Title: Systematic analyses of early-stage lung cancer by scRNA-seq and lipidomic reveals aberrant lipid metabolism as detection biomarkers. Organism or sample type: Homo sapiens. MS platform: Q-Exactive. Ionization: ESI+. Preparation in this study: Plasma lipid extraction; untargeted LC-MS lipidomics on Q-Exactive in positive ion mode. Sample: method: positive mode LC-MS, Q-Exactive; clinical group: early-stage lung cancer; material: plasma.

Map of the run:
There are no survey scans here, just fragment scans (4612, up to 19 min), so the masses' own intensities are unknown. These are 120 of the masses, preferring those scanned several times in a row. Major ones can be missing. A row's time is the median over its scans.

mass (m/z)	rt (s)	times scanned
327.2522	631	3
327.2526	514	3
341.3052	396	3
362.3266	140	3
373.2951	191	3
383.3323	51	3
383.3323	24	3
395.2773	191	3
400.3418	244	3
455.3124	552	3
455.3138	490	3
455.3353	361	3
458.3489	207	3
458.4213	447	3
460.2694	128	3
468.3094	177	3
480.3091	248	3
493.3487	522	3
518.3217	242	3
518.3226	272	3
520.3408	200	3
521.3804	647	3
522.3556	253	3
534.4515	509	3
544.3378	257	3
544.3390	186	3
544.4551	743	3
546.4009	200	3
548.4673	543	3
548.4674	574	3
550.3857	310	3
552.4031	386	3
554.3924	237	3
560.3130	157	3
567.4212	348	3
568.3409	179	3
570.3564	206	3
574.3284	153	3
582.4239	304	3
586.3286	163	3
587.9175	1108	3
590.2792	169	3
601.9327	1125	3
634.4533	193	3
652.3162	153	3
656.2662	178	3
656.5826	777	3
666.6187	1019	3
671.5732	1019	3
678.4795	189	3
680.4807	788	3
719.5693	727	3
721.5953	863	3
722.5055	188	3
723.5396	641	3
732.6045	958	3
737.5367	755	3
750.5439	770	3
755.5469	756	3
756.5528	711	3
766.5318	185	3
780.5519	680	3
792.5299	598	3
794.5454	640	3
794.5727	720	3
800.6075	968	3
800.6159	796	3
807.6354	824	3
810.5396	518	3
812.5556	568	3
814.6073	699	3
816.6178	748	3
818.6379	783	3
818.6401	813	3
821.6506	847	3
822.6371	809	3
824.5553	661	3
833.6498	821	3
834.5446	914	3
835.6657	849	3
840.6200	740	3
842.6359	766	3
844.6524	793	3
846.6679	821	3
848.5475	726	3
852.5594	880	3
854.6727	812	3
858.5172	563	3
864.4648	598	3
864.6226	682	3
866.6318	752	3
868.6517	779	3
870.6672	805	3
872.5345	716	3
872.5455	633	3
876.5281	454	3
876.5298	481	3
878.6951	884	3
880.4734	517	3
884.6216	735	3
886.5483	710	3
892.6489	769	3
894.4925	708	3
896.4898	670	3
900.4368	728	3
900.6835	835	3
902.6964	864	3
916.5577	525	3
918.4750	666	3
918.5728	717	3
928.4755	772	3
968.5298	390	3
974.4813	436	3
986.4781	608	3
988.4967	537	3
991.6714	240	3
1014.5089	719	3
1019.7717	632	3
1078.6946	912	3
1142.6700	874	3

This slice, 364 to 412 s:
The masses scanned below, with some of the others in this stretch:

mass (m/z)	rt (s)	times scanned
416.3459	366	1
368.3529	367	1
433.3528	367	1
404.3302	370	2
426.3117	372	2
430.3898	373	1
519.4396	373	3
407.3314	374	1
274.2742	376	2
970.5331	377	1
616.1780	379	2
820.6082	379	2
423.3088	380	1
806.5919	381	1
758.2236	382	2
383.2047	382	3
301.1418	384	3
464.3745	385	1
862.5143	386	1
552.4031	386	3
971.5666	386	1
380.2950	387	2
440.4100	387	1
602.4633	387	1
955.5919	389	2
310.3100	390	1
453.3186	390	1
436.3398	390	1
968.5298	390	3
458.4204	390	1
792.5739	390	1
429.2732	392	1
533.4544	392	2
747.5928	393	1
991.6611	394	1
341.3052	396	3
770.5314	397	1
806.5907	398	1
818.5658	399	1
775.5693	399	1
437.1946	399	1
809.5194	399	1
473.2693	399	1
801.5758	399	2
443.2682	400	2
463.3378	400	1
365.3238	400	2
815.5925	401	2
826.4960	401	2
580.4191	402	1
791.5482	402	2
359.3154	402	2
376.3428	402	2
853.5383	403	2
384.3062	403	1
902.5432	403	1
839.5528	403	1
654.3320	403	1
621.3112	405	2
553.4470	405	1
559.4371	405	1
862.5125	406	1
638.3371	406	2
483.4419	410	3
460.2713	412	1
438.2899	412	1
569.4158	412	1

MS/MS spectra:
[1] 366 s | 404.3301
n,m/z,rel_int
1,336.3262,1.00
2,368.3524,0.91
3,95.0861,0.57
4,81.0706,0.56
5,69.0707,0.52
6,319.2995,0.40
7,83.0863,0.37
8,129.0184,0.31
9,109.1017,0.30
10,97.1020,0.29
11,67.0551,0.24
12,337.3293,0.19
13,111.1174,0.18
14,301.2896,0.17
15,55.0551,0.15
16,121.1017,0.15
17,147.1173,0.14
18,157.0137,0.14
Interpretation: Tentative composition C23H47ClNO2+.
Annotated peaks: 55.0551: C4H7+ | 67.0551: C5H7+ | 69.0707: C5H9+ | 81.0706: C6H9+ | 83.0863: C6H11+ | 95.0861: C7H11+ | 97.1020: C7H13+ | 109.1017: C8H13+ | 111.1174: C8H15+ | 121.1017: C9H13+ | 147.1173: C11H15+ | 336.3262: C22H42NO+ | 368.3524: C23H46NO2+ (loss of HCl)

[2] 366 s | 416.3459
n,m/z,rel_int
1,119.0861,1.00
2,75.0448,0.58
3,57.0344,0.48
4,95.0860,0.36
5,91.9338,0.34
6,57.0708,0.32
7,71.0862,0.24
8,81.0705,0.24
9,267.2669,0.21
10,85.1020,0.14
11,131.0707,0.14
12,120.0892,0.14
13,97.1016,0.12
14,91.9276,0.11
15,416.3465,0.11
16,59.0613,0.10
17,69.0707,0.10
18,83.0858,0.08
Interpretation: Tentative composition C24H47O5+.

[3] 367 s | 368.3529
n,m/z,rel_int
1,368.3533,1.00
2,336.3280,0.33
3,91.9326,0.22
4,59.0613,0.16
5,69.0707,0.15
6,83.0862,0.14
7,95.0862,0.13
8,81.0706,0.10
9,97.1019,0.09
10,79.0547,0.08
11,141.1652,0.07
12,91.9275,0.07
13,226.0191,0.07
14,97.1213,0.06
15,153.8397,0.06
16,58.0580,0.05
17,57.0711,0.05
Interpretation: C23H46NO2+; most likely C23H45NO2 as [M+H]+. No structure assigned. A better scan would help confirm this.
Annotated peaks: 57.0711: C4H9+ | 69.0707: C5H9+ | 79.0547: C6H7+ | 81.0706: C6H9+ | 83.0862: C6H11+ | 95.0862: C7H11+ | 97.1019: C7H13+ | 141.1652: C10H21+ | 336.3280: C22H42NO+ (loss of CH4O) | 368.3533: C23H46NO2+ precursor

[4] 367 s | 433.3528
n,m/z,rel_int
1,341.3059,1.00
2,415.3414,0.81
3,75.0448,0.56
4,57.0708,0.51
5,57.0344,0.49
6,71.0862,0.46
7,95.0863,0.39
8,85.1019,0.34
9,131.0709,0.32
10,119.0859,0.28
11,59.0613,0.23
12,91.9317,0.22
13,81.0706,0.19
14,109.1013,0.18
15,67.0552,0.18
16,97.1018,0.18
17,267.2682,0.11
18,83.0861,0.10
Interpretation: [M+H]+ of C24H48O6; a weak lead is 3-(2,3-Dihydroxypropoxy)-2-hydroxypropyl stearate, CCCCCCCCCCCCCCCCCC(=O)OCC(O)COCC(O)CO or something close to it.
Annotated peaks: 57.0344: C3H5O+ | 57.0708: C4H9+ | 67.0552: C5H7+ | 71.0862: C5H11+ | 75.0448: C3H7O2+ | 81.0706: C6H9+ | 83.0861: C6H11+ | 85.1019: C6H13+ | 95.0863: C7H11+ | 97.1018: C7H13+ | 109.1013: C8H13+ | 119.0859: C9H11+ | 131.0709: C6H11O3+ | 267.2682: C18H35O+ | 341.3059: C21H41O3+ (loss of C3H8O3) | 415.3414: C24H47O5+ (loss of H2O)

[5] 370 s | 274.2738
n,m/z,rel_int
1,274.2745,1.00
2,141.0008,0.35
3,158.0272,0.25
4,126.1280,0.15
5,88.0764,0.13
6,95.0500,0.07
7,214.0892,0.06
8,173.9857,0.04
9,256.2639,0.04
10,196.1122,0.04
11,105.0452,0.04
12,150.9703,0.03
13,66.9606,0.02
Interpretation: Composition C16H36NO2+; not identified further.

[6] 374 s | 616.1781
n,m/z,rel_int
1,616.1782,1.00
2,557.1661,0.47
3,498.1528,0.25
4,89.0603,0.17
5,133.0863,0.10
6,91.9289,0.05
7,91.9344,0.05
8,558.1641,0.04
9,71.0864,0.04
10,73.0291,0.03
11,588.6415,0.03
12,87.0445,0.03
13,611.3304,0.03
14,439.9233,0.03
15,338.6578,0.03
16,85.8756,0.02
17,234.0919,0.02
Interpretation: Small ions: 89.0603 C4H9O2+, 87.0445 C4H7O2+, 73.0291 C3H5O2+, 71.0864 C5H11+.

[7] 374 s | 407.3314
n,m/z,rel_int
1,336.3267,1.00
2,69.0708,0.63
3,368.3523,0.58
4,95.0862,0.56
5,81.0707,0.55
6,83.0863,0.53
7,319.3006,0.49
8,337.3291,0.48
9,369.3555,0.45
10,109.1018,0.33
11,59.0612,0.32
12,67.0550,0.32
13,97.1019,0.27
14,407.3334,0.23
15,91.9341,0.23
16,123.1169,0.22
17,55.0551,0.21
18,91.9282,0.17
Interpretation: Small ions: 123.1169 C9H15+, 109.1018 C8H13+, 97.1019 C7H13+, 95.0862 C7H11+, 83.0863 C6H11+, 81.0707 C6H9+, 69.0708 C5H9+, 67.0550 C5H7+, 59.0612 C2H7N2+, 55.0551 C4H7+.

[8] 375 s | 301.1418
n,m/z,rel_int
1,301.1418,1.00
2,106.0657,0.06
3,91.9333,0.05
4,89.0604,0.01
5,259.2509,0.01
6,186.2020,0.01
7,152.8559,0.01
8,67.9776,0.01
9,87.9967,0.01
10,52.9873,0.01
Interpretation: Small ions: 106.0657 C7H8N+, 89.0604 C4H9O2+.

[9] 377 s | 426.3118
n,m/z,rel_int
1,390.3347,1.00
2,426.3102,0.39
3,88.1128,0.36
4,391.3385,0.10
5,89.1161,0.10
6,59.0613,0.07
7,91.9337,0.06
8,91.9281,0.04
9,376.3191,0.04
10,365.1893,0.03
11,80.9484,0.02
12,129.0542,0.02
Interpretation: Precursor loses HCl to 390.3347. Small ions: 88.1128 C5H14N+, 59.0613 C2H7N2+.

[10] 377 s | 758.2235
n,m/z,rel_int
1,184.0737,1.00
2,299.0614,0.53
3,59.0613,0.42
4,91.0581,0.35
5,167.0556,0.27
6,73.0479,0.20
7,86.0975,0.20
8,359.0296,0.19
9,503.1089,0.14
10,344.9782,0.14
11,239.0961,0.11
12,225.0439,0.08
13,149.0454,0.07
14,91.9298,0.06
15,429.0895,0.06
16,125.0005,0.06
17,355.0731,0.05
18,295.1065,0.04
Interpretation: Reads as siloxane background ion. A better scan would help confirm this.

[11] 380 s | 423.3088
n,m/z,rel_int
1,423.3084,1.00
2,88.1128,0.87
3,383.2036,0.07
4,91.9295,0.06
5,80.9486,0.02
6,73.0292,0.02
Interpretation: Composition C23H44NaO5+; not identified further. Another ion of the same compound would help confirm this.

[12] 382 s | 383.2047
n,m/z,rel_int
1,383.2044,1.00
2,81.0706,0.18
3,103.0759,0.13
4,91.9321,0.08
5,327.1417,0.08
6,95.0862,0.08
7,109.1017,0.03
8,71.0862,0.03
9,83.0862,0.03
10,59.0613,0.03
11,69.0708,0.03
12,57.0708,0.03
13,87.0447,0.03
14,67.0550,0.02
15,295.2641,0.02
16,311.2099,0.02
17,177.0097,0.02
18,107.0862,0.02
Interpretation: [M+Na]+ of C18H32O7, probably Tributyl citrate, CCCCOC(=O)CC(O)(CC(=O)OCCCC)C(=O)OCCCC. A better scan would help confirm this.
Possible structures for C18H32O7 [M+Na]+ (probability): Tributyl citrate, CCCCOC(=O)CC(O)(CC(=O)OCCCC)C(=O)OCCCC: 0.74 | not listed: 0.26
Annotated peaks: 57.0708: C4H9+ (piece *CCCC) | 67.0550: C5H7+ | 69.0708: C5H9+ | 71.0862: C5H11+ | 81.0706: C6H9+ | 83.0862: C6H11+ | 87.0447: C4H7O2+ | 95.0862: C7H11+ | 103.0759: C5H11O2+ (piece *C(=O)OCCCC) | 107.0862: C8H11+ | 109.1017: C8H13+ | 311.2099: C14H31O7+ (loss of C4HNa) | 327.1417: C14H24NaO7+ (loss of C4H8) | 383.2044: C18H32NaO7+ precursor

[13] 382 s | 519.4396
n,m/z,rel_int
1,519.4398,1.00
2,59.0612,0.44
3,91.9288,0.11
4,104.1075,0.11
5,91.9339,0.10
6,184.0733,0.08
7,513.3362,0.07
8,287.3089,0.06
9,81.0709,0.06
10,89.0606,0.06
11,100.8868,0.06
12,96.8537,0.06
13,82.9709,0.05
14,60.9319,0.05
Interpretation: Tentative composition C31H60NaO4+. Another ion of the same compound would help confirm this.

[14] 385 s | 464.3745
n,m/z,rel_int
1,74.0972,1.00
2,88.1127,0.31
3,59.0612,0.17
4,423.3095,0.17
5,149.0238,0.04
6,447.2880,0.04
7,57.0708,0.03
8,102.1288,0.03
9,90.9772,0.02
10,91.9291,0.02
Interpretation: Tentative composition C28H50NO4+.
Annotated peaks: 74.0972: C4H12N+ | 88.1127: C5H14N+

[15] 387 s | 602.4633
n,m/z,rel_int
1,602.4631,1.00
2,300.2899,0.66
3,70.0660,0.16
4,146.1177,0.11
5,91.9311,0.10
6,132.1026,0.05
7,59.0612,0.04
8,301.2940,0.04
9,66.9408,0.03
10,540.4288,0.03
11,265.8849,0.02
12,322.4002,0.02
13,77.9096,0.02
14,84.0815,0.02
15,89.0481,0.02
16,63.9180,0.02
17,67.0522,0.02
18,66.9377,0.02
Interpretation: Small ions: 70.0660 C4H8N+, 59.0612 C2H7N2+. Candidate ion formulas, none certain: C33H64NO8+, score 0.48.

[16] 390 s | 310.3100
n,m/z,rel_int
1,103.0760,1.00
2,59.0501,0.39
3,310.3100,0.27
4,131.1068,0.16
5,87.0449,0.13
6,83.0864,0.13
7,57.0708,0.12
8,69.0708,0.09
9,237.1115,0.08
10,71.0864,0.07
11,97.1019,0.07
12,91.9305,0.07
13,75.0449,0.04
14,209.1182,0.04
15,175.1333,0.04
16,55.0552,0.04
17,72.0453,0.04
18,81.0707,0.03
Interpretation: Composition C20H40NO+; not identified further. Some main peaks are unassigned, so the spectrum may be mixed.

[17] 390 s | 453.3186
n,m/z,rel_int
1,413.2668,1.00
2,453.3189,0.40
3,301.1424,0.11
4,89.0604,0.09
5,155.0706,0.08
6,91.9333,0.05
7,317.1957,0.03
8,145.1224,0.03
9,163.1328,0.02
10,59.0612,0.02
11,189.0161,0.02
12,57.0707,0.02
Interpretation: Tentative composition C24H46NaO6+. A better scan would help confirm this. Some main peaks are unassigned, so the spectrum may be mixed.

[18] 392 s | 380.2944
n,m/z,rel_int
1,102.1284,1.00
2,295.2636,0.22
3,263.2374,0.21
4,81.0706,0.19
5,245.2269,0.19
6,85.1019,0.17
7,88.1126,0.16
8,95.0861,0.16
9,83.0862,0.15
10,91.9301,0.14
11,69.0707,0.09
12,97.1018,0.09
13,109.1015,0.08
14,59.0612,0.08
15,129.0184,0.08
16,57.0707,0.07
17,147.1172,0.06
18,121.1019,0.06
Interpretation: Candidate ion formulas, none certain: C26H38NO+, score 0.56; C19H43NO4P+, score 0.16. Under C26H38NO+: fragments: 263.2374 C18H31O+, 245.2269 C18H29+, 147.1172 C11H15+, 121.1019 C9H13+, 109.1015 C8H13+, 102.1284 C6H16N+, 97.1018 C7H13+, 95.0861 C7H11+, 88.1126 C5H14N+, 85.1019 C6H13+, 83.0862 C6H11+, 81.0706 C6H9+, 69.0707 C5H9+, 57.0707 C4H9+.

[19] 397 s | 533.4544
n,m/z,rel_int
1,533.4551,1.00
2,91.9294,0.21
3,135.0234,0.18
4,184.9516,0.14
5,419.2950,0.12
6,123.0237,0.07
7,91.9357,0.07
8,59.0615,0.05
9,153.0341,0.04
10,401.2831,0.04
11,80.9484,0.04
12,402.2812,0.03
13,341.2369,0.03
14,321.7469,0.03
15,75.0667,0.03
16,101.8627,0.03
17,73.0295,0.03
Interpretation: Composition C32H62NaO4+; not identified further. Another ion of the same compound would help confirm this.

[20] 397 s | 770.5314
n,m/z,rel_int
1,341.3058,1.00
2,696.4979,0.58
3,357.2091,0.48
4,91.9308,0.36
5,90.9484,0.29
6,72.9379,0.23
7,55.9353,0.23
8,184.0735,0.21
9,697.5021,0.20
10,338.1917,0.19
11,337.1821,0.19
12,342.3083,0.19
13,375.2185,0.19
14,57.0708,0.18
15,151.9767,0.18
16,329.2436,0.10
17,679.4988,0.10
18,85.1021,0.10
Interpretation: Small ions: 85.1021 C6H13+, 57.0708 C4H9+.

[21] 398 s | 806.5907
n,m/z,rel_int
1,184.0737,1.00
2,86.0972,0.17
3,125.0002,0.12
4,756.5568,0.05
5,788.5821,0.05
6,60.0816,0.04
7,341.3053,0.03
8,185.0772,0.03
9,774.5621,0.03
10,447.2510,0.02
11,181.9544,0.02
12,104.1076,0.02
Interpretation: A weak lead: PC 35:1;O2, C43H84NO10P, [M+H]+. A better scan would help confirm this.
Annotated peaks: 60.0816: C3H10N+ | 86.0972: C5H12N+ | 125.0002: C2H6O4P+ | 184.0737: C5H15NO4P+ | 756.5568: C42H79NO8P+ | 788.5821: C43H83NO9P+ (loss of H2O)

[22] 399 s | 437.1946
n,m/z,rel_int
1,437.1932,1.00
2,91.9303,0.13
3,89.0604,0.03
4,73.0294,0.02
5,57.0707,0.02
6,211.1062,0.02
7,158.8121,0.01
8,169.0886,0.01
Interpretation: Small ions: 89.0604 C4H9O2+, 73.0294 C3H5O2+, 57.0707 C4H9+.

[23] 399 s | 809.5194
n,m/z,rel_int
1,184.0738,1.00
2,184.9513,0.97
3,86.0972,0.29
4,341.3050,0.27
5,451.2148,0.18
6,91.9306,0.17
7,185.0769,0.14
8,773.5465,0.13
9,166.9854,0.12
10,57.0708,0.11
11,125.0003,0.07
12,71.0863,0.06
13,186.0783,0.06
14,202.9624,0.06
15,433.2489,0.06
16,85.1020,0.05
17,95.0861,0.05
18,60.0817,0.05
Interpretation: Precursor loses HCl to 773.5465. Small ions: 95.0861 C7H11+, 86.0972 C5H12N+, 85.1020 C6H13+, 71.0863 C5H11+, 57.0708 C4H9+.

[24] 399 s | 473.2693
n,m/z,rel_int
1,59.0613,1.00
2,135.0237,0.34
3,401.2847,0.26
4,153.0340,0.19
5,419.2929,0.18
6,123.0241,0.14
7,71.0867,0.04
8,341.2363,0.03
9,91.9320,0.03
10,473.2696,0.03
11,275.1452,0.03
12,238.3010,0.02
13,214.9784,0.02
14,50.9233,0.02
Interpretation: Small ions: 59.0613 C2H7N2+. Candidate ion formulas, none certain: C27H38KN4O+, score 0.66. Top candidate: [M+K]+ of C27H38N4O.

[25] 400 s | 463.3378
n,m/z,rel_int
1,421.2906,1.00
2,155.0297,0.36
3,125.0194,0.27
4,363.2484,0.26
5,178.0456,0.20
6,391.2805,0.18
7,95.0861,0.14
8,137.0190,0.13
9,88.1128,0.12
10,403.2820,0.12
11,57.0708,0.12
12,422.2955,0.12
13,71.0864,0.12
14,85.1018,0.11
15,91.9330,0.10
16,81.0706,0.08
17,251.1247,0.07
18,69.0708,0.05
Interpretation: Precursor loses C3H6 to 421.2906. Small ions: 95.0861 C7H11+, 88.1128 C5H14N+, 85.1018 C6H13+, 81.0706 C6H9+, 71.0864 C5H11+, 57.0708 C4H9+.

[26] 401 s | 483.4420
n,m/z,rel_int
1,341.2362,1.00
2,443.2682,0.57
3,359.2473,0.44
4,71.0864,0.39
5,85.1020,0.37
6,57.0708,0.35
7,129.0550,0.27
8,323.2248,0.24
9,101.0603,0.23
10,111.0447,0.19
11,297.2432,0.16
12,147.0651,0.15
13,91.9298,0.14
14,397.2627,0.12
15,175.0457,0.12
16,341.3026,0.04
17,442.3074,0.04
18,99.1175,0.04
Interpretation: C30H59O4+; most likely C30H58O4 as [M+H]+. No structure assigned. Some main peaks are unassigned, so the spectrum may be mixed.

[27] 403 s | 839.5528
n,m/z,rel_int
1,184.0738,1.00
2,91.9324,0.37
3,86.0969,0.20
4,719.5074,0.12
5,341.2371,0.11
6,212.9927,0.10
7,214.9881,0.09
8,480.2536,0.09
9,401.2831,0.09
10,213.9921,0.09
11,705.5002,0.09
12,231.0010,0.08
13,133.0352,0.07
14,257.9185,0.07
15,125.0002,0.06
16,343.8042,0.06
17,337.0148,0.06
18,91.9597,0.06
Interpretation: Small ions: 86.0969 C5H12N+.

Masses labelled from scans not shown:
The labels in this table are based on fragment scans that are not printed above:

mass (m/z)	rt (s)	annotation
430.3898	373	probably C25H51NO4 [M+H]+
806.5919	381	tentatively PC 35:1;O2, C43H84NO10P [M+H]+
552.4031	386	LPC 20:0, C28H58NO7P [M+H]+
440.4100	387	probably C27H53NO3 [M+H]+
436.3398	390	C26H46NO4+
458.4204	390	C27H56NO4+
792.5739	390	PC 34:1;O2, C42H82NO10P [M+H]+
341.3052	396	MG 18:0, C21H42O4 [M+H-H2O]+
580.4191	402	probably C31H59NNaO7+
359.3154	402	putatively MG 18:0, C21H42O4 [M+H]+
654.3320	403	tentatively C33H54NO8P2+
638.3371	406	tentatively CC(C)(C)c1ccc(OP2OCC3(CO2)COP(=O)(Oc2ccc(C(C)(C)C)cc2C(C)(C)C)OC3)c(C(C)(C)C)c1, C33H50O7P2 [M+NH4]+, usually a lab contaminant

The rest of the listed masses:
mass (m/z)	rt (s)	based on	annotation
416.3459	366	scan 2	perhaps an isotope peak of C24H47O5+
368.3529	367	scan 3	probably C23H45NO2 [M+H]+
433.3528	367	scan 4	tentatively 3-(2,3-Dihydroxypropoxy)-2-hydroxypropyl stearate or an isomer, C24H48O6 [M+H]+, usually a lab contaminant
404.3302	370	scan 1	tentatively C23H47ClNO2+
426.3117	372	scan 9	unknown
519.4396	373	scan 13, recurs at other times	tentatively C31H60NaO4+ (perhaps background, or a peak's tail)
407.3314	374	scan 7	unknown
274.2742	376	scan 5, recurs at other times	probably C16H36NO2+ (perhaps background, or a peak's tail)
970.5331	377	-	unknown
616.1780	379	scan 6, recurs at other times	unknown (perhaps background, or a peak's tail)
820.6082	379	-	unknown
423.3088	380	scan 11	probably C23H44NaO5+
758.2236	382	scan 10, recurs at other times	probably a siloxane background ion (perhaps background, or a peak's tail)
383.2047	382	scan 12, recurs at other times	likely Tributyl citrate, C18H32O7 [M+Na]+, usually a lab contaminant (perhaps background, or a peak's tail)
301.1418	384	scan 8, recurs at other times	unknown (perhaps background, or a peak's tail)
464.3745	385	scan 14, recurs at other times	tentatively C28H50NO4+ (perhaps background, or a peak's tail)
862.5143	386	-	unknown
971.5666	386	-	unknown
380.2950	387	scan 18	unknown
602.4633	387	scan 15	unknown
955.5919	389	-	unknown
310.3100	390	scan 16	probably C20H40NO+ (the spectrum may be mixed)
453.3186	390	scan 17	tentatively C24H46NaO6+ (the spectrum may be mixed)
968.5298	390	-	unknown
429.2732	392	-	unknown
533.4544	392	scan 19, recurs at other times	probably C32H62NaO4+ (perhaps background, or a peak's tail)
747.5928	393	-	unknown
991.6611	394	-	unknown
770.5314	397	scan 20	unknown
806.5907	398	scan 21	tentatively PC 35:1;O2, C43H84NO10P [M+H]+
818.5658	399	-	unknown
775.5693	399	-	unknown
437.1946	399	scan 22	unknown
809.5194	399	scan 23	unknown
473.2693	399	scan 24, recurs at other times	unknown (perhaps background, or a peak's tail)
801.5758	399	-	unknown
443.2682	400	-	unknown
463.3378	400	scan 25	unknown
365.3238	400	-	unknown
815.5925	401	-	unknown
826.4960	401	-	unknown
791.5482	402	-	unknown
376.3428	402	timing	probably [M+NH4]+ of the molecule that gives 359.3154 (putatively MG 18:0)
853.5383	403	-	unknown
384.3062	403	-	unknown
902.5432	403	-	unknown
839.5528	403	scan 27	unknown
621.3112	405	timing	probably [M+H]+ of the molecule that gives 638.3371 (C33H50O7P2), usually a lab contaminant
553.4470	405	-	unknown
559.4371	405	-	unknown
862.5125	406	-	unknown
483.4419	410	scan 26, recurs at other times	probably C30H58O4 [M+H]+ (the spectrum may be mixed) (perhaps background, or a peak's tail)
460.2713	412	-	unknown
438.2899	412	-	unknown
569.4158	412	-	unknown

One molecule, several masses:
- At 402 s, 2 masses probably come from one molecule, putatively MG 18:0 (C21H42O4): 359.3154 [M+H]+ and 376.3428 [M+NH4]+.
- At 406 s, 2 masses probably come from one molecule, tentatively CC(C)(C)c1ccc(OP2OCC3(CO2)COP(=O)(Oc2ccc(C(C)(C)C)cc2C(C)(C)C)OC3)c(C(C)(C)C)c1 (C33H50O7P2), usually a lab contaminant: 638.3371 [M+NH4]+ and 621.3112 [M+H]+.